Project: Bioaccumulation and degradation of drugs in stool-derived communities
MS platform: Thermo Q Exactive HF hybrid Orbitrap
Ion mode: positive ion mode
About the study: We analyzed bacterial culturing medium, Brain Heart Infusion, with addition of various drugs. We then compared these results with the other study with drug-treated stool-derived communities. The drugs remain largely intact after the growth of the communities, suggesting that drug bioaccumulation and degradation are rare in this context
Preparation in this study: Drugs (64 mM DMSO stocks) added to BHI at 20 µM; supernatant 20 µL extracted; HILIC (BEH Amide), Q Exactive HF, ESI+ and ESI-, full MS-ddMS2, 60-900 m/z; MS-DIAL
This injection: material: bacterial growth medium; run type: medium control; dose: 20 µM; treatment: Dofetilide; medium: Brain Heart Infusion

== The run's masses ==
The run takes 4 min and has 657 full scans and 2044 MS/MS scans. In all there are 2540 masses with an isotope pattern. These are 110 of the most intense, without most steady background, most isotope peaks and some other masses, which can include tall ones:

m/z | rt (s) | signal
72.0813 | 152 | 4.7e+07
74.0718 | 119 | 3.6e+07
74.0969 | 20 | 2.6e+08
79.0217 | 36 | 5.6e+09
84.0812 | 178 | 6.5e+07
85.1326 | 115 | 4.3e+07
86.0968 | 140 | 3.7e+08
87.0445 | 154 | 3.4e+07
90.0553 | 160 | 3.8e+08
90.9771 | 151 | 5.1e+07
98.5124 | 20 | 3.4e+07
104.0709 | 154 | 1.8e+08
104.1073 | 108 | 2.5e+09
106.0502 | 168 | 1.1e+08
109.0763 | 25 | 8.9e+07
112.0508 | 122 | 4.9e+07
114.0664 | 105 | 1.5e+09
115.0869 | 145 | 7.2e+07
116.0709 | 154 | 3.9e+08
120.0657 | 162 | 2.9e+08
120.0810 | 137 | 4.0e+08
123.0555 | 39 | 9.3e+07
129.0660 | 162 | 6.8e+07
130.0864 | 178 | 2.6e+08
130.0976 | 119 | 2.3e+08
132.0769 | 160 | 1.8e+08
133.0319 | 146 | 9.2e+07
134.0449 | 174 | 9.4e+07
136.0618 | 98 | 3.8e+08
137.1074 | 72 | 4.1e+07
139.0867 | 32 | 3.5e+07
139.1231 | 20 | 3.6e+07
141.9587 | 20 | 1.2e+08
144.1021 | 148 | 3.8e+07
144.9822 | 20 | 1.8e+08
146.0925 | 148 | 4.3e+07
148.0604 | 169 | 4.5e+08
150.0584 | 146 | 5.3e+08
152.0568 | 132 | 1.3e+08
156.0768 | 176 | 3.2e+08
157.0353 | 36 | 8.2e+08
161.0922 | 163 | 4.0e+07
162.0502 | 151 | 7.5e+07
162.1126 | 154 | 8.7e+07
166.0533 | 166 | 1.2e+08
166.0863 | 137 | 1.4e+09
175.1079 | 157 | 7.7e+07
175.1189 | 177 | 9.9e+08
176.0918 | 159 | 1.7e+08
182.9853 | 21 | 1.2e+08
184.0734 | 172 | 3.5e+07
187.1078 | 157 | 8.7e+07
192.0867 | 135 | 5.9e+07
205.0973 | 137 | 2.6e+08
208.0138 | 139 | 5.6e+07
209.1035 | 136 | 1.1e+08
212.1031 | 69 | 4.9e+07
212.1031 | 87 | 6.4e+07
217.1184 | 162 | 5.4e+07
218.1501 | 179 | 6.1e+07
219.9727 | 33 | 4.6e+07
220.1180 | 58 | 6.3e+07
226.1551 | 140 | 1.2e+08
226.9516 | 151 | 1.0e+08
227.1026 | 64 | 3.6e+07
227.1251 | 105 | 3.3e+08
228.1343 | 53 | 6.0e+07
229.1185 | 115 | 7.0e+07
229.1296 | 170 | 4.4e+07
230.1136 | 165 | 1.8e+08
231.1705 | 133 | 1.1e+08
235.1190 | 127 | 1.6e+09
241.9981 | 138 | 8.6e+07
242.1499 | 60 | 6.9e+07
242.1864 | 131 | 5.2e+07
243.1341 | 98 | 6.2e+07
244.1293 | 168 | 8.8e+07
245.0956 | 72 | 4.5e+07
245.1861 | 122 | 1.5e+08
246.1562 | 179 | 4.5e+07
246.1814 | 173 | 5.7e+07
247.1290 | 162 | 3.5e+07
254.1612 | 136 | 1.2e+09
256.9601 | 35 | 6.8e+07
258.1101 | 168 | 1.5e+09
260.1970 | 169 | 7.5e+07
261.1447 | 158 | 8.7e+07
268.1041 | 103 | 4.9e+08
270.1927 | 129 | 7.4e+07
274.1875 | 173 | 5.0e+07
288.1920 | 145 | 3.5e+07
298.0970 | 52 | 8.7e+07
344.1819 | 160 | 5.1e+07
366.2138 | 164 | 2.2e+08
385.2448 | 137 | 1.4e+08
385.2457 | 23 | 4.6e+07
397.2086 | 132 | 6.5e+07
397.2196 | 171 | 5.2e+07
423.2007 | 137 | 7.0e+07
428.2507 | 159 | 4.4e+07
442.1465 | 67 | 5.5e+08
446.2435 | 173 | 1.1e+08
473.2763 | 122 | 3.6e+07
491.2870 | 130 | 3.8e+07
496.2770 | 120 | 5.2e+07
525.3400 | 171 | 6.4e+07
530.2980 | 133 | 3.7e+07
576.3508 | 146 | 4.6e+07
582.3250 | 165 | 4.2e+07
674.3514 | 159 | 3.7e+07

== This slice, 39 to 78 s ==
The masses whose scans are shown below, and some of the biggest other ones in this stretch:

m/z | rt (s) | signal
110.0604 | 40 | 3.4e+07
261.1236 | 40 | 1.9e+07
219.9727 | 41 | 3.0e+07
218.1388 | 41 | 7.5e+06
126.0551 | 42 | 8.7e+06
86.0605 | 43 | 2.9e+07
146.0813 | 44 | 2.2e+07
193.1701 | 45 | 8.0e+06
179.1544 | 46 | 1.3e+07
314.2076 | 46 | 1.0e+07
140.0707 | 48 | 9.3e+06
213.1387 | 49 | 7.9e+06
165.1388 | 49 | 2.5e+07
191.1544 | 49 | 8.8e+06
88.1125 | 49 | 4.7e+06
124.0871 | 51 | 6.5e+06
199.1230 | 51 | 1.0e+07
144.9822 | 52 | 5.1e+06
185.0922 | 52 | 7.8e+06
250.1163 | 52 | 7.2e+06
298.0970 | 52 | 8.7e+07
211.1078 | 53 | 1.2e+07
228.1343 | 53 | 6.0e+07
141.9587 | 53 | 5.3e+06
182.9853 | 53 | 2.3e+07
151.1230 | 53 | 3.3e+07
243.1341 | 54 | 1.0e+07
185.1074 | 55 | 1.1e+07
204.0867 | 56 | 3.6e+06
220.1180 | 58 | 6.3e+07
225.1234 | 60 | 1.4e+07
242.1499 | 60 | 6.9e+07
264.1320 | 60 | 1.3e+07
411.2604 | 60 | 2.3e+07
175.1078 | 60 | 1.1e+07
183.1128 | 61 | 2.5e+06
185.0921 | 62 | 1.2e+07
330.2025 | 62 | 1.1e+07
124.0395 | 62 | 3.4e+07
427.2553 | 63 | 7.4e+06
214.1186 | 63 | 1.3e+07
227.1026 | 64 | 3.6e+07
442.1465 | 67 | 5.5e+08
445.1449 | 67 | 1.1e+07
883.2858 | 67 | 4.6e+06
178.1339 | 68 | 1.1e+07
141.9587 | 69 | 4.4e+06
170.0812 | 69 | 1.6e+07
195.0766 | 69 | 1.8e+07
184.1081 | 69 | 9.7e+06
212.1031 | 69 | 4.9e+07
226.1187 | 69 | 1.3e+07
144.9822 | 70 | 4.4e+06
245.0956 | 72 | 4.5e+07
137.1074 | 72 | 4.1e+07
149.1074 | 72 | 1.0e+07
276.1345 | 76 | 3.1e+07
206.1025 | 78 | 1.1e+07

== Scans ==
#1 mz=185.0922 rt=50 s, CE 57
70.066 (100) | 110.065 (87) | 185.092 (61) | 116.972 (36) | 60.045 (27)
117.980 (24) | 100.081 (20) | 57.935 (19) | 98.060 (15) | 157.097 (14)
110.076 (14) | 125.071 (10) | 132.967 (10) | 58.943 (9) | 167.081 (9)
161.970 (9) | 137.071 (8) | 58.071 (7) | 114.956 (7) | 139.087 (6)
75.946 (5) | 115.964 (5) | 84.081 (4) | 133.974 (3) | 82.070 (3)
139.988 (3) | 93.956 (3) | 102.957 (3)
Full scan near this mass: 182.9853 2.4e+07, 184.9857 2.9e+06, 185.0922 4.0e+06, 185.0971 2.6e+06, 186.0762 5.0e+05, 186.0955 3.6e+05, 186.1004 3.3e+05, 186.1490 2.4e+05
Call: [M+H]+ of C8H12N2O3; a weak lead is O=C1NC(CO)C(=O)N2CCCC12 or something close to it. The spectrum may be mixed.

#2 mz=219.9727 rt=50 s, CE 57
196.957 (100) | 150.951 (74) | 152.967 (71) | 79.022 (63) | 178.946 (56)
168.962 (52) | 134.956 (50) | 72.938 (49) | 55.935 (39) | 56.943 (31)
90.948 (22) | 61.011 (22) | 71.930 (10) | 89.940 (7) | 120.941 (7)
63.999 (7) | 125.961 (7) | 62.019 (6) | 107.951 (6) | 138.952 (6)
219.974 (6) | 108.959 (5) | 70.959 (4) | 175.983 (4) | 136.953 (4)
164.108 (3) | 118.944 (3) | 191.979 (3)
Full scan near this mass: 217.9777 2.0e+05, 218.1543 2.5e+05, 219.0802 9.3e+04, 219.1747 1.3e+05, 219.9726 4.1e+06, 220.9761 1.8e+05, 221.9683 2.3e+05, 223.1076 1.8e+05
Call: Likely inorganic or metal-containing ion. Estimated probability 0.80.

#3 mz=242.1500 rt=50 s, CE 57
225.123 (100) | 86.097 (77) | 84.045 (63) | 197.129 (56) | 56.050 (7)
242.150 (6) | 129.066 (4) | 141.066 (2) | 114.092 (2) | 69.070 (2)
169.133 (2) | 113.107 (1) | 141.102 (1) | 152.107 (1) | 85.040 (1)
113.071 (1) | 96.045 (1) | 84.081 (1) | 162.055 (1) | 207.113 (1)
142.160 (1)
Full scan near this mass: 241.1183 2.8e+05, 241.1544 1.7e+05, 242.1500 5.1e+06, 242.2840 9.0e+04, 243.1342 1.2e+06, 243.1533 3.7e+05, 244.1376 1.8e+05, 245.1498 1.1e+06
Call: [M+H]+ of C11H19N3O3; a weak lead is CC(C)CC1NC(=O)C(CCC(N)=O)NC1=O or something close to it. Estimated probability 0.63. Likely class: Carboxylic acids and derivatives.
Annotated peaks: 56.050: C3H6N+ (loss of C8H14N2O3); 84.045: C4H6NO+ (loss of C7H14N2O2); 86.097: C5H12N+ (loss of C6H8N2O3); 129.066: C5H9N2O2+ (loss of C6H11NO); 197.129: C10H17N2O2+ (loss of CH3NO); 225.123: C11H17N2O3+ (loss of NH3); 242.150: precursor

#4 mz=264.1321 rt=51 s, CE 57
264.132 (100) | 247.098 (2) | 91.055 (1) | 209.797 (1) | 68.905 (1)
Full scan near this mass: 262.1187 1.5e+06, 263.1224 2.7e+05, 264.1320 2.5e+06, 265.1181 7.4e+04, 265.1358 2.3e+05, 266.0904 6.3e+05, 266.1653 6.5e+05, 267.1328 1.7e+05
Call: Comes out with scan 3, and together they fit one molecule, C11H19N3O3, as [M+H]+ there and [M+Na]+ here. So this ion is probably C11H19N3NaO3+.

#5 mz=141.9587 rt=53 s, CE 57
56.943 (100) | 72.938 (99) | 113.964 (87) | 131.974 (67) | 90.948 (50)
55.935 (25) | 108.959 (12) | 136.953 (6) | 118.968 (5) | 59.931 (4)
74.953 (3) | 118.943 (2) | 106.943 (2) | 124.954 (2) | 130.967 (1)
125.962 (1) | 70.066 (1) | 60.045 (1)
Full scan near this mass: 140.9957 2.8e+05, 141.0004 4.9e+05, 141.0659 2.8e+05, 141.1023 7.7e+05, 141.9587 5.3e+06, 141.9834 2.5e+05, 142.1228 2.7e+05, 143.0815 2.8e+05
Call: Likely inorganic or metal-containing ion. Estimated probability 0.80.

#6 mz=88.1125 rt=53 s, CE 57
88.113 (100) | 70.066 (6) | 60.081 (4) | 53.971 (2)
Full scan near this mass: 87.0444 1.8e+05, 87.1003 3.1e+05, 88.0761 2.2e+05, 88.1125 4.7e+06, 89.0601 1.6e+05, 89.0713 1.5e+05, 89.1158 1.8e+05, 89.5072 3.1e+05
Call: The ion is C5H14N+. A better scan would help confirm this.

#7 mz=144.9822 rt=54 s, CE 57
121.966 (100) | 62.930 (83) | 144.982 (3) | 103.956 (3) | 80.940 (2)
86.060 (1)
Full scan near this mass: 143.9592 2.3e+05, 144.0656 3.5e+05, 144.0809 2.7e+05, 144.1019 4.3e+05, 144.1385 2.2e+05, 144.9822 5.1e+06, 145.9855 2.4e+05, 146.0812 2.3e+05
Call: Likely inorganic or metal-containing ion. Estimated probability 0.80.

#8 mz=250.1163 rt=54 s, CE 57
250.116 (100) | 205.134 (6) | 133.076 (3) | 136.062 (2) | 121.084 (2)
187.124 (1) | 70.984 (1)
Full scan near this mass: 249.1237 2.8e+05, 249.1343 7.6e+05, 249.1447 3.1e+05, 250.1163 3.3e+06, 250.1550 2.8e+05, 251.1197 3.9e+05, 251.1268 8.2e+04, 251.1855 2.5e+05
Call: The ion is C10H17N3NaO3+. This ion alone may not settle the call.

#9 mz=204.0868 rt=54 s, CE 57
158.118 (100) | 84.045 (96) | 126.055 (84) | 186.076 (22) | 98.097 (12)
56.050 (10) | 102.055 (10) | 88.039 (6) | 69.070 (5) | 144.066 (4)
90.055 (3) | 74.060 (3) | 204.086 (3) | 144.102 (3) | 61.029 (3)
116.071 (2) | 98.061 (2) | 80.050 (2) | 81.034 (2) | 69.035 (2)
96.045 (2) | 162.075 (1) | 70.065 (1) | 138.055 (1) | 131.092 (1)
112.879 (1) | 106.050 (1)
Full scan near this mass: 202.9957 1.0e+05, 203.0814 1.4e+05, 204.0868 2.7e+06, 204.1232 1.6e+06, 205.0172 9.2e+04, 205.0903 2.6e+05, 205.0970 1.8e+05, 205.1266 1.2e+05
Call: The ion is C8H14NO5+. Estimated probability 1.00.
Chance of each structure: N-acetylglucosamine, CC(=O)NC1C(O)OC(CO)C(O)C1O as [M+H-H2O]+: 21%; CC1=NC2C(O1)OC(CO)C(O)C2O as [M+H]+: 7%; CC(=O)NC1C2OCC(O2)C(O)C1O as [M+H]+: 6%; 2-Acetamidoglucal, CC(=O)NC1=COC(CO)C(O)C1O as [M+H]+: 3%; something else: 63%
Annotated peaks: 56.050: C3H6N+ (loss of C5H8O5); 69.070: C5H9+ (loss of C3H5NO5); 84.045: C4H6NO+ (loss of C4H8O4); 88.039: C3H6NO2+ (loss of C5H8O3); 98.097: C6H12N+ (loss of C2H2O5); 102.055: C4H8NO2+ (loss of C4H6O3); 126.055: C6H8NO2+ (loss of C2H6O3); 186.076: C8H12NO4+ (loss of H2O); 204.086: precursor

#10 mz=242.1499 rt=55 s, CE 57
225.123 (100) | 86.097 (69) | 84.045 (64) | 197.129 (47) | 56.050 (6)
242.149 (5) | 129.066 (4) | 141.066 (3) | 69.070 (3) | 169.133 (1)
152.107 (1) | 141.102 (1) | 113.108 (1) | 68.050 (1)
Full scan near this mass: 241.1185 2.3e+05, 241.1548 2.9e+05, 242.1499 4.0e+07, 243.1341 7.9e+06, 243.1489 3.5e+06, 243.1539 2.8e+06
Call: [M+H]+ of C11H19N3O3; a weak lead is CC(C)CC1NC(=O)C(CCC(N)=O)NC1=O or something close to it. Estimated probability 0.64. Likely class: Carboxylic acids and derivatives.
Annotated peaks: 56.050: C3H6N+ (loss of C8H14N2O3); 84.045: C4H6NO+ (loss of C7H14N2O2); 86.097: C5H12N+ (loss of C6H8N2O3); 129.066: C5H9N2O2+ (loss of C6H11NO); 197.129: C10H17N2O2+ (loss of CH3NO); 225.123: C11H17N2O3+ (loss of NH3); 242.149: precursor

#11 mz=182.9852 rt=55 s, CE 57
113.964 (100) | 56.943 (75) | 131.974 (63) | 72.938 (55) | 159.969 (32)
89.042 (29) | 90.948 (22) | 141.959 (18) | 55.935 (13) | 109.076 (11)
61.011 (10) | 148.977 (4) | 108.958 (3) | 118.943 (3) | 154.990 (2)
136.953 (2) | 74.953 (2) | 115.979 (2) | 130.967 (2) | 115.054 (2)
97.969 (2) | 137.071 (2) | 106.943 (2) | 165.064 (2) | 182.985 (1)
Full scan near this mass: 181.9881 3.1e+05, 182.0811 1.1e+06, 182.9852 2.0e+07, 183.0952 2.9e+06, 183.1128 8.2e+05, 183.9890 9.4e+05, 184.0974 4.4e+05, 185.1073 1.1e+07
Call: Likely inorganic or metal-containing ion. Estimated probability 0.80.

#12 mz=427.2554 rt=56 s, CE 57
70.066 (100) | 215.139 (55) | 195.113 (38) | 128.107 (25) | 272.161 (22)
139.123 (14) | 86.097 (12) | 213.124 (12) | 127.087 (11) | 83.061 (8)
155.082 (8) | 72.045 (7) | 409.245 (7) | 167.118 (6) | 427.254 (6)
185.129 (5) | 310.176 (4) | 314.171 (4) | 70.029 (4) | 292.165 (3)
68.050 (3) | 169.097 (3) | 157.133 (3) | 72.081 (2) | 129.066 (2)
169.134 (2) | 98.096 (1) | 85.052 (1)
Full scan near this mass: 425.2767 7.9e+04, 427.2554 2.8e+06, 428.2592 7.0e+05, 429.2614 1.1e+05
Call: Ion C20H35N4O6+, likely [M+H]+ of C20H34N4O6; structure open. Estimated probability 0.89. Likely class: Polypeptides.
Chance of each structure for C20H34N4O6 [M+H]+: CC(=O)NC(CC(C)C)C(=O)NCC(=O)N1CCCC1C(=O)NC(C(=O)O)C(C)C (in silico): 12%; something else: 88%
Annotated peaks: 70.066: C4H8N+; 72.045: C3H6NO+; 83.061: C4H7N2+; 86.097: C5H12N+; 127.087: C6H11N2O+; 128.107: C7H14NO+; 139.123: C8H15N2+; 155.082: C7H11N2O2+; 167.118: C9H15N2O+; 185.129: C9H17N2O2+; 195.113: C10H15N2O2+; 213.124: C10H17N2O3+; 215.139: C10H19N2O3+; 272.161: C12H22N3O4+ (loss of C8H13NO2); 409.245: C20H33N4O5+ (loss of H2O); 427.254: precursor

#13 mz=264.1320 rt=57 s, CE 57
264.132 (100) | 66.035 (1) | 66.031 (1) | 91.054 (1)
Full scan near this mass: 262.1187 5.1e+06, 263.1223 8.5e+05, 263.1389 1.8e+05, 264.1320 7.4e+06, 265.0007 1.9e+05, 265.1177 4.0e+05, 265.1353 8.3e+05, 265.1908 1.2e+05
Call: Appears at about the same time as scan 3, and the two masses fit one molecule, C11H19N3O3, as [M+H]+ there and [M+Na]+ here. [M+Na]+ of C11H19N3O3; a weak lead is CC(C)CC1NC(=O)C(CCC(N)=O)NC1=O or something close to it. This ion alone may not settle the call. Estimated probability 0.59.
Annotated peaks: 66.035: C4H4N+ (loss of C7H15N2NaO3); 91.054: C7H7+ (loss of C4H12N3NaO3); 264.132: precursor

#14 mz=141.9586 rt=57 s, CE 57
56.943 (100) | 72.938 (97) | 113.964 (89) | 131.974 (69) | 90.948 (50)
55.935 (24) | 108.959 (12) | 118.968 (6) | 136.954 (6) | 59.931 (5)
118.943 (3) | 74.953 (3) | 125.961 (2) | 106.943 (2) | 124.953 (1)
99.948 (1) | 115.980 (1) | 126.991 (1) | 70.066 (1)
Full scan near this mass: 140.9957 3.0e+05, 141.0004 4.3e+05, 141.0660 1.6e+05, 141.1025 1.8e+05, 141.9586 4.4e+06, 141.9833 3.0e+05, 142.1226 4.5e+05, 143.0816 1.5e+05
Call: Likely inorganic or metal-containing ion. Estimated probability 0.80.

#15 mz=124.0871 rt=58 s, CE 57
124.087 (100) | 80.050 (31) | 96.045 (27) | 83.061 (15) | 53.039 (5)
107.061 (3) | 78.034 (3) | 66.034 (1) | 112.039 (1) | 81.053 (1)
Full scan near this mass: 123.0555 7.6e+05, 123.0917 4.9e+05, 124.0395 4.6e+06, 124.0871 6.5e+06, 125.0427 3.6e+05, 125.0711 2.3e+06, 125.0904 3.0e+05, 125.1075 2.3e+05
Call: The ion is C6H10N3+. A better scan would help confirm this. Estimated probability 0.98.
Annotated peaks: 53.039: C4H5+ (loss of C2H5N3); 66.034: C4H4N+ (loss of C2H6N2); 78.034: C5H4N+ (loss of CH6N2); 80.050: C5H6N+ (loss of CH4N2); 83.061: C4H7N2+ (loss of C2H3N); 107.061: C6H7N2+ (loss of NH3); 124.087: precursor

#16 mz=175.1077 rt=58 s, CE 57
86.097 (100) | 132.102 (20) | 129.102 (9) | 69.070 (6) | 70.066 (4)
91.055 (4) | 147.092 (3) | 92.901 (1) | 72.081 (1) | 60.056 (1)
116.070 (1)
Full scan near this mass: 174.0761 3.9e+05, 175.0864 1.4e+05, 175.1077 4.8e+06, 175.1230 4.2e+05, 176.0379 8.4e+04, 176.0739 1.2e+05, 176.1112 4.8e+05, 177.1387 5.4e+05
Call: [M+H]+ of C7H14N2O3; a weak lead is 2-(carbamoylamino)-3-methylpentanoic acid, CCC(C)C(NC(N)=O)C(=O)O or something close to it. Estimated probability 0.51. Likely class: Carboxylic acids and derivatives.
Chance of each structure for C7H14N2O3 [M+H]+: 2-(carbamoylamino)-3-methylpentanoic acid, CCC(C)C(NC(N)=O)C(=O)O: 40%; CC(C)CC(NC(N)=O)C(=O)O: 4%; something else: 56%
Annotated peaks: 69.070: C5H9+ (loss of C2H6N2O3); 86.097: C5H12N+ (loss of C2H3NO3); 129.102: C6H13N2O+ (loss of CH2O2); 132.102: C6H14NO2+ (loss of HNCO)

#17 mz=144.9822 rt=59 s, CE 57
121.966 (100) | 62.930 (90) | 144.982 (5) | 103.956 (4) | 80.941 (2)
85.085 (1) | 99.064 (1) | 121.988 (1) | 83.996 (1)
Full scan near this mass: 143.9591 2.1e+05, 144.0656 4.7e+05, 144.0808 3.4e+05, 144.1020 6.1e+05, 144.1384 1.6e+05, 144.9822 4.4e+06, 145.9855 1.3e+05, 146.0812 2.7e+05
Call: Likely inorganic or metal-containing ion. Estimated probability 0.80.

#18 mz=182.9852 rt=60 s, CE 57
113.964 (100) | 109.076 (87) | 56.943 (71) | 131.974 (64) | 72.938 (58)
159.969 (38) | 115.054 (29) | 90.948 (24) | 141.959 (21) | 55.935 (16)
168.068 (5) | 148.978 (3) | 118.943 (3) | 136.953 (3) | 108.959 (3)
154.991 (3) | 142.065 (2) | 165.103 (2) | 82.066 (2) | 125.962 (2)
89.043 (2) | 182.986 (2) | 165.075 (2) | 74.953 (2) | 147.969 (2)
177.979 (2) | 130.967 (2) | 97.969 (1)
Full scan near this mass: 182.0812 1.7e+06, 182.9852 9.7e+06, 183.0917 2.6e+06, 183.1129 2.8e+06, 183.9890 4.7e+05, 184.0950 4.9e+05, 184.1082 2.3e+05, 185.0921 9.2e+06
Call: Likely inorganic or metal-containing ion. Estimated probability 0.80.

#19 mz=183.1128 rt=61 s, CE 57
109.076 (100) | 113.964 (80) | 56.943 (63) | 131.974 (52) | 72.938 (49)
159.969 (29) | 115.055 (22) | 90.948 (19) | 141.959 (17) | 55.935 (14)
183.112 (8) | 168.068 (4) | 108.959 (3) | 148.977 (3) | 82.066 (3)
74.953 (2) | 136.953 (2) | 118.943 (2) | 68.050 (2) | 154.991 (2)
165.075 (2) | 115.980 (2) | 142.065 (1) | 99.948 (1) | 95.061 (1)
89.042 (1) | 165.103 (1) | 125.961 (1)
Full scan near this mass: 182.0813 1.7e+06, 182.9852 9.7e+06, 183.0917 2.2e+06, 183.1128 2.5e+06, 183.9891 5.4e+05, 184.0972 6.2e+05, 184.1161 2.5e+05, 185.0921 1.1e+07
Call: Likely inorganic or metal-containing ion. Estimated probability 0.80. The spectrum may be mixed.

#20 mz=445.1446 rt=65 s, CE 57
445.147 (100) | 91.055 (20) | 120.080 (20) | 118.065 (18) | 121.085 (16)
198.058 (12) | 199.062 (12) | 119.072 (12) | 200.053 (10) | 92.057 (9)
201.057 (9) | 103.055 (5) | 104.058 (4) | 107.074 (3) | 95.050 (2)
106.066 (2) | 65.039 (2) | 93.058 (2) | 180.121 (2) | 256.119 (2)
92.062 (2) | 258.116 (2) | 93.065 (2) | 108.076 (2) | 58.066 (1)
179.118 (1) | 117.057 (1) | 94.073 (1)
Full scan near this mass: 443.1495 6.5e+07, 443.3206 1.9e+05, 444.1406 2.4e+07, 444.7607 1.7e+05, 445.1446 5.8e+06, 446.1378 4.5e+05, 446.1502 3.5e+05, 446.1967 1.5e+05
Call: Fragments with one fitting formula: 118.065 C8H8N+, 106.066 C7H8N+, 103.055 C8H7+, 95.050 C6H7O+, 91.055 C7H7+, 65.039 C5H5+, 58.066 C3H8N+. Possible markers: 91.055 (benzyl or tropylium). No confident formula. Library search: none.

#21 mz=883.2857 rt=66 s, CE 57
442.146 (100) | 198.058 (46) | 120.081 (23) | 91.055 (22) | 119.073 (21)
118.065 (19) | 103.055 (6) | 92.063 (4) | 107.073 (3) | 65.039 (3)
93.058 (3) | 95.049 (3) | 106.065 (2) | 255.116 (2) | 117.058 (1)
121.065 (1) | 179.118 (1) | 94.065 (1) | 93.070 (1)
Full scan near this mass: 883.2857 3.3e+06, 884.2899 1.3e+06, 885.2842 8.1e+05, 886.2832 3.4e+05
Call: The ion at 442.146 would be the monomer if this is a proton-bound dimer. Fragments with one fitting formula: 120.081 C8H10N+, 118.065 C8H8N+, 103.055 C8H7+, 91.055 C7H7+. Possible markers: 120.081 (phenylalanine immonium), 91.055 (benzyl or tropylium). No confident formula. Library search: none.

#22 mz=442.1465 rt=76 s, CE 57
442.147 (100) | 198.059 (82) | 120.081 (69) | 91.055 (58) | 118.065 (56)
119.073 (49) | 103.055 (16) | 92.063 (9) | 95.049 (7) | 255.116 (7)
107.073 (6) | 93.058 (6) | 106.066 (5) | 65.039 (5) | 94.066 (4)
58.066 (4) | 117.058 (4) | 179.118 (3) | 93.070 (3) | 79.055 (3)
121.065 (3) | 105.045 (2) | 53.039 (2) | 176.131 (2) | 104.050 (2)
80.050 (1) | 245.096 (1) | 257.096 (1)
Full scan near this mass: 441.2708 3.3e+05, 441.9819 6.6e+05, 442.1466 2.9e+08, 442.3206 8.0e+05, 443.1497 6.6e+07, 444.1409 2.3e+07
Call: C19H27N3O5S2, seen as [M+H]+. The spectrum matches Dofetilide, CN(CCOc1ccc(NS(C)(=O)=O)cc1)CCc1ccc(NS(C)(=O)=O)cc1 (MSI level 2).
Annotated peaks: 53.039: C4H5+; 58.066: C3H8N+; 65.039: C5H5+; 79.055: C6H7+; 80.050: C5H6N+; 91.055: C7H7+ benzyl/tropylium; 92.063: C7H8+•; 93.070: C7H9+; 94.066: C6H8N+; 95.049: C6H7O+; 103.055: C8H7+; 104.050: C7H6N+; 105.045: C6H5N2+; 106.066: C7H8N+; 118.065: C8H8N+; 119.073: C8H9N+•; 120.081: C8H10N+; 121.065: C8H9O+; 179.118: C10H15N2O+; 198.059: C9H12NO2S+ (piece *CCc1ccc(NS(C)(=O)=O)cc1); 245.096: C10H17N2O3S+ (piece *N(C)CCOc1ccc(NS(C)(=O)=O)cc1); 255.116: C12H19N2O2S+ (piece *CCN(C)CCc1ccc(NS(C)(=O)=O)cc1); 257.096: C11H17N2O3S+ (piece *CN(C)CCOc1ccc(NS(C)(=O)=O)cc1); 442.147: precursor

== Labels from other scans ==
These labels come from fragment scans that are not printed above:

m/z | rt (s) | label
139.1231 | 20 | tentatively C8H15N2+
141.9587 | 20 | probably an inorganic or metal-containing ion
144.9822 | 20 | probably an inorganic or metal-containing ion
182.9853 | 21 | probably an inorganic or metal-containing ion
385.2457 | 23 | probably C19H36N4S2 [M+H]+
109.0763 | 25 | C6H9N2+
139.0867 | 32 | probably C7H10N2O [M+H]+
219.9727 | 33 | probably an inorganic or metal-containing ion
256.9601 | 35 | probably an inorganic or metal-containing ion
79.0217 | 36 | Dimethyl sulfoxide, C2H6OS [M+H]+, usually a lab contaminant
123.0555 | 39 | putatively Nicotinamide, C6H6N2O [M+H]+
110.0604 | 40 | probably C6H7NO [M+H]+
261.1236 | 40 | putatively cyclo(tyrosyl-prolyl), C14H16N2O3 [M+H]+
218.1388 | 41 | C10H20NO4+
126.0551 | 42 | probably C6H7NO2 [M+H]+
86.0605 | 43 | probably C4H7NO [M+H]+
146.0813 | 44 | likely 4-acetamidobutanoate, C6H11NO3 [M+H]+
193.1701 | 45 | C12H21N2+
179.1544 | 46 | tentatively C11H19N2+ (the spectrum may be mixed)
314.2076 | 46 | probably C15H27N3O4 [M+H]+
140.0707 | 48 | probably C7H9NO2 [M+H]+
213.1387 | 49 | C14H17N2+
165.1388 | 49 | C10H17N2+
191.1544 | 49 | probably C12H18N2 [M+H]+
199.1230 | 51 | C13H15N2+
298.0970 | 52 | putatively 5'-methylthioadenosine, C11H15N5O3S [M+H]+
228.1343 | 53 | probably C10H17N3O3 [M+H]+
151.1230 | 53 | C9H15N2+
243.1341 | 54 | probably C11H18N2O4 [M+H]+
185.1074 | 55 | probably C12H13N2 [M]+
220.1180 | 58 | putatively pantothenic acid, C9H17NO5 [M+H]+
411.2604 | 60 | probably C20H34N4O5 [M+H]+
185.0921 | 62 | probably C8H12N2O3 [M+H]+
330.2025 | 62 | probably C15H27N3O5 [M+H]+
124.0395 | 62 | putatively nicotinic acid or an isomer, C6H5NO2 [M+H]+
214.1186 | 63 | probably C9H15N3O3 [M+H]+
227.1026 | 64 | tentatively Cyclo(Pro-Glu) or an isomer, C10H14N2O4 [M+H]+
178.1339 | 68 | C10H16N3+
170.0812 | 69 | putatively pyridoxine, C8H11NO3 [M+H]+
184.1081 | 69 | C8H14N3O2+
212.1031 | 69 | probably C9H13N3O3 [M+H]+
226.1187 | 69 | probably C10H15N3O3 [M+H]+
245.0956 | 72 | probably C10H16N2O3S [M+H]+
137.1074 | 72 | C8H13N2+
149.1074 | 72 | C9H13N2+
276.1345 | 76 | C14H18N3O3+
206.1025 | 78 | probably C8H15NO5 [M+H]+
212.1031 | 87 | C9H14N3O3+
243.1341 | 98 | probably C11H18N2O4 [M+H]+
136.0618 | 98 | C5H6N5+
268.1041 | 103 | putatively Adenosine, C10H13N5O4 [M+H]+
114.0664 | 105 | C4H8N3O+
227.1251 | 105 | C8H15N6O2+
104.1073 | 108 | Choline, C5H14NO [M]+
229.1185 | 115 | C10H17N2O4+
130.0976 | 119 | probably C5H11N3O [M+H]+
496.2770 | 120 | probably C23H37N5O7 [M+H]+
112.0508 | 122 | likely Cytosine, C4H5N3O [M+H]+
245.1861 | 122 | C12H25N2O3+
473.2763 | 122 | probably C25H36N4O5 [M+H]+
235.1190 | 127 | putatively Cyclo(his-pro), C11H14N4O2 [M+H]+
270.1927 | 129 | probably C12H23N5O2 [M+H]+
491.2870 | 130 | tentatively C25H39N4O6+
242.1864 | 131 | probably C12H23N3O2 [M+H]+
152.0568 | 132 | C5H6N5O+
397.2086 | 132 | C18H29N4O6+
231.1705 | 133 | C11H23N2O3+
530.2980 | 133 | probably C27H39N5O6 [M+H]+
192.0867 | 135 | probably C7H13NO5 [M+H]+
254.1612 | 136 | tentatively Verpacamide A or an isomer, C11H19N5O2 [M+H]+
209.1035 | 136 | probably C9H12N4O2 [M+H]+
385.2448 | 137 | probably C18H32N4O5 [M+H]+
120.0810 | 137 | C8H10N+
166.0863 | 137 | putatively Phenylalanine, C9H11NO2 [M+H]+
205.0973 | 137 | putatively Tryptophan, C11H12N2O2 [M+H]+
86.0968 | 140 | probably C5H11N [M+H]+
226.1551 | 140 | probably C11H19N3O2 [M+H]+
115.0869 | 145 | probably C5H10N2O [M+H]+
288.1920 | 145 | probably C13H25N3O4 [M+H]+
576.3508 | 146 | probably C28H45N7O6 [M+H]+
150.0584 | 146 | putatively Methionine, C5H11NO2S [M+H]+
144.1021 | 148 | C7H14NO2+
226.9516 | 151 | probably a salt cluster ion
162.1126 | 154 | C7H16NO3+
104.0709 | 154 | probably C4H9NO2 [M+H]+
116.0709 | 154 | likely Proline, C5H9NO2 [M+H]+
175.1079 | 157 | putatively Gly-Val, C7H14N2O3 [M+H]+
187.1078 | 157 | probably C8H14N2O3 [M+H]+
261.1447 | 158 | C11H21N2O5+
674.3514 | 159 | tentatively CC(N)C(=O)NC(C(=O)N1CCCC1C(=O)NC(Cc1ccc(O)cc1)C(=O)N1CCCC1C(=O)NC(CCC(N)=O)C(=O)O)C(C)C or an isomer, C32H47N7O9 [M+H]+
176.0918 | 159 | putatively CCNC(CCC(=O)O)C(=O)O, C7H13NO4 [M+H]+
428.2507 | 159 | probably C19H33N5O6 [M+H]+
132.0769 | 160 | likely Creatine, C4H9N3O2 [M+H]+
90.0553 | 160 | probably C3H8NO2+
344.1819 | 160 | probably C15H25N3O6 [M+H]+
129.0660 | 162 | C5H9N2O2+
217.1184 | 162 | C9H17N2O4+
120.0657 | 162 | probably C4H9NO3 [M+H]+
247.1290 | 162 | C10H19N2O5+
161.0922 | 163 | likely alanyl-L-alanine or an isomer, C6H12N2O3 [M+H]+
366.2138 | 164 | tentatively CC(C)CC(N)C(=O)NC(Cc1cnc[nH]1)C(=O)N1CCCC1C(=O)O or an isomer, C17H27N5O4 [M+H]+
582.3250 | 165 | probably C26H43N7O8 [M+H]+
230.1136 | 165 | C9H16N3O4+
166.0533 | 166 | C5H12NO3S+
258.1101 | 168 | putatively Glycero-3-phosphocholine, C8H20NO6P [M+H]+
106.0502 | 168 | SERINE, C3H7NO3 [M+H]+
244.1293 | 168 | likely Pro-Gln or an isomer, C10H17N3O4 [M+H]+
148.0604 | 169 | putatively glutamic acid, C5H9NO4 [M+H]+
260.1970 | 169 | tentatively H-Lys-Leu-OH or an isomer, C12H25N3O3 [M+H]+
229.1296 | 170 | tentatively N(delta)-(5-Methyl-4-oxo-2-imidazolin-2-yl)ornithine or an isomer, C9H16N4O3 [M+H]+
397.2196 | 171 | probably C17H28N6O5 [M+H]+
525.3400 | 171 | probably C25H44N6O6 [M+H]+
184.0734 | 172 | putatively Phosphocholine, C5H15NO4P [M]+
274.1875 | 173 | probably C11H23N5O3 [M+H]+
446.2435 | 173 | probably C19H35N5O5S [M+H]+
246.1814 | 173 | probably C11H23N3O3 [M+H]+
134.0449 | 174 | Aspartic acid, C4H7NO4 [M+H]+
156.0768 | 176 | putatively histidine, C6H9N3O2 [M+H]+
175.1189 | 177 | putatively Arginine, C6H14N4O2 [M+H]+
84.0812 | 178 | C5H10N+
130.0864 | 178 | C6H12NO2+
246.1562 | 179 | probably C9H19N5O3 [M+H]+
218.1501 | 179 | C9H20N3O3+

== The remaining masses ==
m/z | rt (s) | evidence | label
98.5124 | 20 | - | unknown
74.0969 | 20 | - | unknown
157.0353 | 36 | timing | probably [2M+H]+ of the molecule that gives 79.0217 (Dimethyl sulfoxide), usually a lab contaminant
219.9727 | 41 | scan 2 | probably an inorganic or metal-containing ion
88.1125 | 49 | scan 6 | probably C5H14N+
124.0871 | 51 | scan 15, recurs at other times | probably C6H10N3+ (perhaps background, or a peak's tail)
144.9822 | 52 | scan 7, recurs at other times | probably an inorganic or metal-containing ion (perhaps background, or a peak's tail)
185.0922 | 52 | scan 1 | tentatively O=C1NC(CO)C(=O)N2CCCC12 or an isomer, C8H12N2O3 [M+H]+ (the spectrum may be mixed)
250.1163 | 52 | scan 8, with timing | probably [M+Na]+ of the molecule that gives 228.1343 (C10H17N3O3)
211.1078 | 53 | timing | probably [M+H-NH3]+ of the molecule that gives 228.1343 (C10H17N3O3)
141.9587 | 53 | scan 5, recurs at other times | probably an inorganic or metal-containing ion (perhaps background, or a peak's tail)
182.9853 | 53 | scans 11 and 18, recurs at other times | probably an inorganic or metal-containing ion (perhaps background, or a peak's tail)
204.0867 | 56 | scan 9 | C8H14NO5+
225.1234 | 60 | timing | probably [M+H-NH3]+ of the molecule that gives 242.1499 (tentatively CC(C)CC1NC(=O)C(CCC(N)=O)NC1=O or an isomer)
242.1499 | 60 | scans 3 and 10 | tentatively CC(C)CC1NC(=O)C(CCC(N)=O)NC1=O or an isomer, C11H19N3O3 [M+H]+
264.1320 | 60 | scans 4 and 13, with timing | probably [M+Na]+ of the molecule that gives 242.1499 (tentatively CC(C)CC1NC(=O)C(CCC(N)=O)NC1=O or an isomer)
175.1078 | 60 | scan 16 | tentatively 2-(carbamoylamino)-3-methylpentanoic acid or an isomer, C7H14N2O3 [M+H]+
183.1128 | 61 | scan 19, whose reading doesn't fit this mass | unknown
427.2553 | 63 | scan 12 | probably C20H34N4O6 [M+H]+
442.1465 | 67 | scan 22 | putatively Dofetilide, C19H27N3O5S2 [M+H]+
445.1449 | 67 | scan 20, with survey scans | probably an isotope peak of 442.1465
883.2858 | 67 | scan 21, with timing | probably [2M+H]+ of the molecule that gives 442.1465 (putatively Dofetilide)
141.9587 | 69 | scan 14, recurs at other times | probably an inorganic or metal-containing ion (perhaps background, or a peak's tail)
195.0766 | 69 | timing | probably [M+H-NH3]+ of the molecule that gives 212.1031 (C9H13N3O3)
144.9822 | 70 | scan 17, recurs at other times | probably an inorganic or metal-containing ion (perhaps background, or a peak's tail)
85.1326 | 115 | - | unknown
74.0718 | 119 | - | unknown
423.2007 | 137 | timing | probably [M+K]+ of the molecule that gives 385.2448 (C18H32N4O5)
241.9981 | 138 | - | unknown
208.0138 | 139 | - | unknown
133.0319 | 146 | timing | probably [M+H-NH3]+ of the molecule that gives 150.0584 (putatively Methionine)
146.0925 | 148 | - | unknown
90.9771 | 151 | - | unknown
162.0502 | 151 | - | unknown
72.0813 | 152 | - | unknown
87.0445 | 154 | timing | probably [M+H-NH3]+ of the molecule that gives 104.0709 (C4H9NO2)

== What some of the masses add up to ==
- At 36 s, 2 masses probably come from one molecule, Dimethyl sulfoxide (C2H6OS), usually a lab contaminant: 79.0217 [M+H]+ and 157.0353 [2M+H]+.
- At 53 s, 3 masses probably come from one molecule, C10H17N3O3: 228.1343 [M+H]+, 250.1163 [M+Na]+ and 211.1078 [M+H-NH3]+.
- At 60 s, 3 masses probably come from one molecule, tentatively CC(C)CC1NC(=O)C(CCC(N)=O)NC1=O or an isomer (C11H19N3O3): 242.1499 [M+H]+, 264.1320 [M+Na]+ and 225.1234 [M+H-NH3]+.
- At 67 s, 2 masses probably come from one molecule, putatively Dofetilide (C19H27N3O5S2): 442.1465 [M+H]+ and 883.2858 [2M+H]+.
- At 69 s, 2 masses probably come from one molecule, C9H13N3O3: 212.1031 [M+H]+ and 195.0766 [M+H-NH3]+.
- At 137 s, 2 masses probably come from one molecule, C18H32N4O5: 385.2448 [M+H]+ and 423.2007 [M+K]+.
- At 146 s, 2 masses probably come from one molecule, putatively Methionine (C5H11NO2S): 150.0584 [M+H]+ and 133.0319 [M+H-NH3]+.
- At 154 s, 2 masses probably come from one molecule, C4H9NO2: 104.0709 [M+H]+ and 87.0445 [M+H-NH3]+.